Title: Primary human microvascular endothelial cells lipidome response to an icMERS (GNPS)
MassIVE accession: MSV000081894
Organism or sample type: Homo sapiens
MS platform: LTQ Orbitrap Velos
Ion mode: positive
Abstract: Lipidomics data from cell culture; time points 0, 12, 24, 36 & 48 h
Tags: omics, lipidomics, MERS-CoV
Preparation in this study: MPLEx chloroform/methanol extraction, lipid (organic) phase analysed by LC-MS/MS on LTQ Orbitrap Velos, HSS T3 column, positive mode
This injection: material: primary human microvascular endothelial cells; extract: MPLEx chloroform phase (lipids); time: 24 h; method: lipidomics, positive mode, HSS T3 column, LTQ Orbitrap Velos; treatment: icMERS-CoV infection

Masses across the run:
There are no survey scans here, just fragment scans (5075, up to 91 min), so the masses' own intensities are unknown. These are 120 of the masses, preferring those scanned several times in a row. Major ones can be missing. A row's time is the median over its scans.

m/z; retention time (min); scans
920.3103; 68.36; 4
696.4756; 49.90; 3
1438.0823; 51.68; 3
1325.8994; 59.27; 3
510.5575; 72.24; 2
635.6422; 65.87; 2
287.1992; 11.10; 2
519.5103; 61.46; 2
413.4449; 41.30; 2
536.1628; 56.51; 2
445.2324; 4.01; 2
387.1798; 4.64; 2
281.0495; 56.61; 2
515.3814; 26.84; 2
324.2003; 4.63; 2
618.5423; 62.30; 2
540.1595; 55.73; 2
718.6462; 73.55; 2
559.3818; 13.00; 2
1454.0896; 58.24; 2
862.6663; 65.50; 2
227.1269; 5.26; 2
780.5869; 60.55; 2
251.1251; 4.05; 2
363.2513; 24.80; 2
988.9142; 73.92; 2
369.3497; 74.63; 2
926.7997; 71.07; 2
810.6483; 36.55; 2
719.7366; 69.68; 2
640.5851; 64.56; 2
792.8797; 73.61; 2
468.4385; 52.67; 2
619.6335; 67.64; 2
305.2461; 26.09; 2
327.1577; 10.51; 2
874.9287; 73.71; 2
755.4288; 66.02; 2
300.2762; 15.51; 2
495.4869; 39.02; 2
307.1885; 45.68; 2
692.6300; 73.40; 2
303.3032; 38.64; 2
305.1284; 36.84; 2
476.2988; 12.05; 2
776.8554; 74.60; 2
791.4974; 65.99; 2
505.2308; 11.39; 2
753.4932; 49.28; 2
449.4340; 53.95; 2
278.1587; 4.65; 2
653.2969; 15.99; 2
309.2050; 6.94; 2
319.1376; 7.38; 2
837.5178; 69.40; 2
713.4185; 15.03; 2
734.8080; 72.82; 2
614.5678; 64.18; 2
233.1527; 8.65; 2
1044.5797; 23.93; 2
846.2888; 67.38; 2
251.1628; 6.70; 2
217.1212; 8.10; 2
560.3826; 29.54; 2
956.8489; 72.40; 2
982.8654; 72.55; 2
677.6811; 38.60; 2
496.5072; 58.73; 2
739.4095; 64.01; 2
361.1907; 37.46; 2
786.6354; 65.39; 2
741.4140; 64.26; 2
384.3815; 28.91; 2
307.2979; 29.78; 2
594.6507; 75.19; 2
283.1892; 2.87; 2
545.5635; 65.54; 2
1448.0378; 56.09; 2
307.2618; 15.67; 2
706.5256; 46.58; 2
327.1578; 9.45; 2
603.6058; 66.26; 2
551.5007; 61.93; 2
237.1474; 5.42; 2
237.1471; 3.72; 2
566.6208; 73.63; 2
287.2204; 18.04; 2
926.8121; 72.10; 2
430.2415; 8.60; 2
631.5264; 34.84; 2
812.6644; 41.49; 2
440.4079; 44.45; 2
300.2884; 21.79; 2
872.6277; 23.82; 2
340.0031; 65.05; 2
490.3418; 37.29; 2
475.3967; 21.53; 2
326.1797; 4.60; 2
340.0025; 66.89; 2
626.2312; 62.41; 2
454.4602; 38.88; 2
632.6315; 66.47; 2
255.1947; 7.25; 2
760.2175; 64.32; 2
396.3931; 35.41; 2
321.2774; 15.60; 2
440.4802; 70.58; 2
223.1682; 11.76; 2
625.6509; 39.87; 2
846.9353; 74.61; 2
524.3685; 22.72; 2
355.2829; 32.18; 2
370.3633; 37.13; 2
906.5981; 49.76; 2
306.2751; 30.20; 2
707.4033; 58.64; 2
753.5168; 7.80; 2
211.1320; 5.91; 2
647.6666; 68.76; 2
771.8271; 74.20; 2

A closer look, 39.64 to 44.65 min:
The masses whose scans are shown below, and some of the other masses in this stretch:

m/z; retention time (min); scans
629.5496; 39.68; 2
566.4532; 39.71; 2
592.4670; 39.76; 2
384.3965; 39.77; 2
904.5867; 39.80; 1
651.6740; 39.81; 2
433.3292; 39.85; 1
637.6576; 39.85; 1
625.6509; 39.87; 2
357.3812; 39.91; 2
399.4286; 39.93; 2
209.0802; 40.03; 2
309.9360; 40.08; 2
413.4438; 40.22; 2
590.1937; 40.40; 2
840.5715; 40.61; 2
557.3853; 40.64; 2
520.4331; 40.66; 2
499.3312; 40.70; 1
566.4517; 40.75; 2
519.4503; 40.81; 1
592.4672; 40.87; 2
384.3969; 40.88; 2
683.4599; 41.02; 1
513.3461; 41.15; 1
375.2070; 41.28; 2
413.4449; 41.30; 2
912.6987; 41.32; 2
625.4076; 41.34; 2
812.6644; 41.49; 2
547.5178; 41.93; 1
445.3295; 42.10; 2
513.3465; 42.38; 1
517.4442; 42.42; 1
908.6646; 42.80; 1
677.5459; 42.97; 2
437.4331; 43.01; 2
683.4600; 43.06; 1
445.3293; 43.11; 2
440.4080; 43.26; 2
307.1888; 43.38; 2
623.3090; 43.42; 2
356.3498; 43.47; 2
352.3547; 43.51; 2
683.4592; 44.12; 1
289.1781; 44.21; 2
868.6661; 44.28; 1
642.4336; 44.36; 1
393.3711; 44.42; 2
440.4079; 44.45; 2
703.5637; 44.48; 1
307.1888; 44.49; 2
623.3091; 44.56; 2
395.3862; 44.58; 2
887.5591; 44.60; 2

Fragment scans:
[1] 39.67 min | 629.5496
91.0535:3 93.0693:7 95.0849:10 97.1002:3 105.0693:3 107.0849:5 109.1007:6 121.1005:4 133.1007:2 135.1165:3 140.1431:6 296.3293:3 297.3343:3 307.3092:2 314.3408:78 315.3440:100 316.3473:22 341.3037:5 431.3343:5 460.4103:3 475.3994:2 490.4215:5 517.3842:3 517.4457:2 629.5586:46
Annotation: By mass alone: 140.1431 C9H18N+, 109.1007 C8H13+, 95.0849 C7H11+, 93.0693 C7H9+.

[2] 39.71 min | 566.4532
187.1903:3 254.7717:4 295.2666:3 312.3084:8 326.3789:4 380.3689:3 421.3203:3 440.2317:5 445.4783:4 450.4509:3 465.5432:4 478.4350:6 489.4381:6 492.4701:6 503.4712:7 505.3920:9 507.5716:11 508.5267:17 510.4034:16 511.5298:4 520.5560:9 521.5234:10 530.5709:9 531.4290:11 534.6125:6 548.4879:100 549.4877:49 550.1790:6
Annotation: Ion formula C30H65NO6P+; adduct and structure open. A better scan would help confirm this. Some main peaks are unassigned, so the spectrum may be mixed.

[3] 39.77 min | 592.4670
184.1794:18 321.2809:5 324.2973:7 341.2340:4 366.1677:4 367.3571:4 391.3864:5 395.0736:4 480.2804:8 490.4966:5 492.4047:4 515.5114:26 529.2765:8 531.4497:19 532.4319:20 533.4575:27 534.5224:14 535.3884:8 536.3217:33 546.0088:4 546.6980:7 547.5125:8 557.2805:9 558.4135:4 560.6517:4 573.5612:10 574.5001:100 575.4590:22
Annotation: Ion formula C32H67NO6P+; adduct and structure open. A better scan would help confirm this.

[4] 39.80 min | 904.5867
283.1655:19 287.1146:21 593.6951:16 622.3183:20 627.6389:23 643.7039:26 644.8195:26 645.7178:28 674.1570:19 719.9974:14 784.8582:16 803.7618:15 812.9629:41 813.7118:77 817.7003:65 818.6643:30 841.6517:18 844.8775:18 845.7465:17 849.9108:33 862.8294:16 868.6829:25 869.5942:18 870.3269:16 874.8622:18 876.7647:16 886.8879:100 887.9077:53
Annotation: Ion formula probably C47H87NO13P+. Some main peaks are unassigned, so the spectrum may be mixed.

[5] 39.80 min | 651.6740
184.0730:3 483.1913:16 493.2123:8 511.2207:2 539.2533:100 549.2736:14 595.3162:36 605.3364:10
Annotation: Ion formula C42H87N2O2+; adduct and structure open. A better scan would help confirm this. Some main peaks are unassigned, so the spectrum may be mixed.

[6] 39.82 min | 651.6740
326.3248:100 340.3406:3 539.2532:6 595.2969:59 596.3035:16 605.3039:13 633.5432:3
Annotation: Ion formula C42H87N2O2+; adduct and structure open. A better scan would help confirm this. Some main peaks are unassigned, so the spectrum may be mixed.

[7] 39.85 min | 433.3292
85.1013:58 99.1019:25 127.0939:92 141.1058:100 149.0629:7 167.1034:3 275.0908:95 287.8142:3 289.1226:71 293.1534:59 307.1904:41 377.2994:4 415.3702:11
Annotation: Ion formula probably C27H45O4+. A better scan would help confirm this. Some main peaks are unassigned, so the spectrum may be mixed.

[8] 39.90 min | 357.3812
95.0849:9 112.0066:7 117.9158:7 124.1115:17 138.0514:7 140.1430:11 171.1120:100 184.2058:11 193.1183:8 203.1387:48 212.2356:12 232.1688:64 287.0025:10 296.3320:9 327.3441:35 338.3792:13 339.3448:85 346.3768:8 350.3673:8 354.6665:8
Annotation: By mass alone: 140.1430 C9H18N+, 124.1115 C8H14N+, 95.0849 C7H11+.

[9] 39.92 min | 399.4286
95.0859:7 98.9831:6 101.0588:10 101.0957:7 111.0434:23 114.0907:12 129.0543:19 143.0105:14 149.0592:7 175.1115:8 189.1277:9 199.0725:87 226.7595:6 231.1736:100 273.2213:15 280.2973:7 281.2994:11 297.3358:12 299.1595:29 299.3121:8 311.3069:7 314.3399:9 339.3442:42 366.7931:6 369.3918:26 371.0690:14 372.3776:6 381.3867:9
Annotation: By mass alone: 129.0543 C6H9O3+, 114.0907 C6H12NO+, 111.0434 C6H7O2+, 101.0957 C6H13O+.

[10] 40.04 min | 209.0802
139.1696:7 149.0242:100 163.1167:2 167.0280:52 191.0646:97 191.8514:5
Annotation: Likely formula C11H12O4 ([M+H]+, ion C11H13O4+). Some main peaks are unassigned, so the spectrum may be mixed.

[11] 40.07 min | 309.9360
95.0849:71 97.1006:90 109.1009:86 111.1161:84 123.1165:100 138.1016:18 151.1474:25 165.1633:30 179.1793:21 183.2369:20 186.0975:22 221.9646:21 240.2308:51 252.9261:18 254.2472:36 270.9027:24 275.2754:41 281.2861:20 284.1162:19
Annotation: By mass alone: 109.1009 C8H13+, 97.1006 C7H13+, 95.0849 C7H11+.

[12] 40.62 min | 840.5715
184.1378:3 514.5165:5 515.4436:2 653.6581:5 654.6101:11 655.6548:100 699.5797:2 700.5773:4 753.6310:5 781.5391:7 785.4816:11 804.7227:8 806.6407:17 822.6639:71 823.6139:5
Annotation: Ion formula probably C46H83NO10P+. Some main peaks are unassigned, so the spectrum may be mixed.

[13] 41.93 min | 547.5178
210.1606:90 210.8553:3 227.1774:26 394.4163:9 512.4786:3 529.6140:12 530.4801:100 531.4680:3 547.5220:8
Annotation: Ranked ion formulas (unconfirmed): C35H67N2O2+ 0.75.

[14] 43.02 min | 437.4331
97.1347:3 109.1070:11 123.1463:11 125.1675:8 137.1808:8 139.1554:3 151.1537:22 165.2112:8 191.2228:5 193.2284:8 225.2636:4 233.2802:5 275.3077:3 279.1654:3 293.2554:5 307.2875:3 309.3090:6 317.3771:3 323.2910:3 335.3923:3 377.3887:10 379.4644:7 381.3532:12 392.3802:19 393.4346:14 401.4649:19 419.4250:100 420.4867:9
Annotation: Ion formula probably C29H57O2+.

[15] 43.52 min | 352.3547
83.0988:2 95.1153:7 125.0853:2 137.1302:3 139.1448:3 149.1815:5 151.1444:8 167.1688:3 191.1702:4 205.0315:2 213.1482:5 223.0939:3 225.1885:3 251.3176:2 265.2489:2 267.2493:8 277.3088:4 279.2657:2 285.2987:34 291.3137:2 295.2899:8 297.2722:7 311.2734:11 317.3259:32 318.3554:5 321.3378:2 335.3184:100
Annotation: Ion formula C23H46NO+; adduct and structure open. A better scan would help confirm this.

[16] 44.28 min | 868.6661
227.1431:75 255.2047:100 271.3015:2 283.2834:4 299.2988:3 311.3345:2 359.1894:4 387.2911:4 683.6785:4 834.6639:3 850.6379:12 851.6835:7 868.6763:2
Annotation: Ion formula probably C46H94NO13+. A better scan would help confirm this. Some main peaks are unassigned, so the spectrum may be mixed.

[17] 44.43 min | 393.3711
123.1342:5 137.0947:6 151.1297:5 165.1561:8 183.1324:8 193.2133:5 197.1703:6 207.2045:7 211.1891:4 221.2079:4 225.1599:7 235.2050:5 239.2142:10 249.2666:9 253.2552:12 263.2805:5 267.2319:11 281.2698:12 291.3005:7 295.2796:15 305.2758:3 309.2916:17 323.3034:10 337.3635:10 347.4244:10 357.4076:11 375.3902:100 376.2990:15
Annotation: Ion formula probably C26H49O2+. A better scan would help confirm this. Some main peaks are unassigned, so the spectrum may be mixed.

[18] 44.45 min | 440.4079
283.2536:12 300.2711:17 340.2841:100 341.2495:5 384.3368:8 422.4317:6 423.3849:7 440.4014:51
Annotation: Ranked ion formulas (unconfirmed): C27H54NO3+ 0.68. If right, neutral C27H53NO3, [M+H]+.

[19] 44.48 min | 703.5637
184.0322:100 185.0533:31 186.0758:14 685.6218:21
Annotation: Ion formula probably C39H78N2O6P+. The selected precursor is its M+2 isotope peak.

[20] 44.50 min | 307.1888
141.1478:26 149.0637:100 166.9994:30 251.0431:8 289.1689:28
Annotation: Ion formula C18H27O4+; adduct and structure open. A better scan would help confirm this. Some main peaks are unassigned, so the spectrum may be mixed.

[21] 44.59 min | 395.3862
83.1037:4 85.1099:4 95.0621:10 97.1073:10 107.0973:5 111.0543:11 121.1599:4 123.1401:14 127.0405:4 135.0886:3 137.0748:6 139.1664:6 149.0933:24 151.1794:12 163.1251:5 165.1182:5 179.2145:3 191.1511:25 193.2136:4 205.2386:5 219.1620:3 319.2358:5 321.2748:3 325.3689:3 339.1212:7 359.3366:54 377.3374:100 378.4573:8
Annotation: Ion formula C26H51O2+; adduct and structure open. A better scan would help confirm this. Some main peaks are unassigned, so the spectrum may be mixed.

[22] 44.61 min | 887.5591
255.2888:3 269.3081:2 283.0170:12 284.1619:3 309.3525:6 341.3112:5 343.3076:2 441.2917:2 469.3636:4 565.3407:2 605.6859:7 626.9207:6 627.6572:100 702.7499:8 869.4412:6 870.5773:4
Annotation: Ion formula C45H85NaO13P+; adduct and structure open. A better scan would help confirm this. Some main peaks are unassigned, so the spectrum may be mixed.

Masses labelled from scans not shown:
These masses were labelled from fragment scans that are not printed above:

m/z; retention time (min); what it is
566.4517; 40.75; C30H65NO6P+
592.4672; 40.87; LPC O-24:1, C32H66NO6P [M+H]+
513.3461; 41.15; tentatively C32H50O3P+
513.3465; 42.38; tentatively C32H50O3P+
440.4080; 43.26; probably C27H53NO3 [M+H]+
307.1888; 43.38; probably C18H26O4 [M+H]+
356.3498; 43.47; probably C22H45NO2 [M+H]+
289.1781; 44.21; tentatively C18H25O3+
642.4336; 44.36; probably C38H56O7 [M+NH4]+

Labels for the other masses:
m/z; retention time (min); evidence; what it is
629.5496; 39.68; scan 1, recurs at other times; not assigned (perhaps background, or a peak's tail)
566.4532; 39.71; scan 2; probably C30H65NO6P+ (the spectrum may be mixed)
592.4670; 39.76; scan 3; probably C32H67NO6P+
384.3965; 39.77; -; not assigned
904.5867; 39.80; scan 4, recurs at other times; tentatively C47H87NO13P+ (the spectrum may be mixed) (perhaps background, or a peak's tail)
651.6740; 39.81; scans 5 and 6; probably C42H87N2O2+ (the spectrum may be mixed)
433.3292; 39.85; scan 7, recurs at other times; tentatively C27H45O4+ (the spectrum may be mixed) (perhaps background, or a peak's tail)
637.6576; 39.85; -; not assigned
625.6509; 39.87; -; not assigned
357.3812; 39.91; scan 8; not assigned
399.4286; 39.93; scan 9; not assigned
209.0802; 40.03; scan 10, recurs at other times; probably C11H12O4 [M+H]+ (the spectrum may be mixed) (perhaps background, or a peak's tail)
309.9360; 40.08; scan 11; not assigned
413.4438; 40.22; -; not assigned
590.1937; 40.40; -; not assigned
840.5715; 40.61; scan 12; tentatively C46H83NO10P+ (the spectrum may be mixed)
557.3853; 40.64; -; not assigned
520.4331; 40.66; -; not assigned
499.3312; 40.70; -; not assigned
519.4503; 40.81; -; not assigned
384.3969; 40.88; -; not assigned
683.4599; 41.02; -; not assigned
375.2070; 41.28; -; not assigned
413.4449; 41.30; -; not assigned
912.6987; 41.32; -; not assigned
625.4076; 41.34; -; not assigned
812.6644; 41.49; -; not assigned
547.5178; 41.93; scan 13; not assigned
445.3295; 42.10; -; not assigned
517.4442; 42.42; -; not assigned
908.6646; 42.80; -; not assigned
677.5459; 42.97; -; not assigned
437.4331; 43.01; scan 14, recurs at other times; tentatively C29H57O2+ (perhaps background, or a peak's tail)
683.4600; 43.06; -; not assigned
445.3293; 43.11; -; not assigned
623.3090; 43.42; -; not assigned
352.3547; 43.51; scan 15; probably C23H46NO+
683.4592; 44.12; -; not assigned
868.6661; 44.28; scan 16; tentatively C46H94NO13+ (the spectrum may be mixed)
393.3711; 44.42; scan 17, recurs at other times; tentatively C26H49O2+ (the spectrum may be mixed) (perhaps background, or a peak's tail)
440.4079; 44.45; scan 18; not assigned
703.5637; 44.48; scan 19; perhaps an isotope peak of C39H78N2O6P+
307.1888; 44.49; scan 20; probably C18H27O4+ (the spectrum may be mixed)
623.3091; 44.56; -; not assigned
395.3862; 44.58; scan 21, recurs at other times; probably C26H51O2+ (the spectrum may be mixed) (perhaps background, or a peak's tail)
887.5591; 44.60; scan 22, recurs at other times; probably C45H85NaO13P+ (the spectrum may be mixed) (perhaps background, or a peak's tail)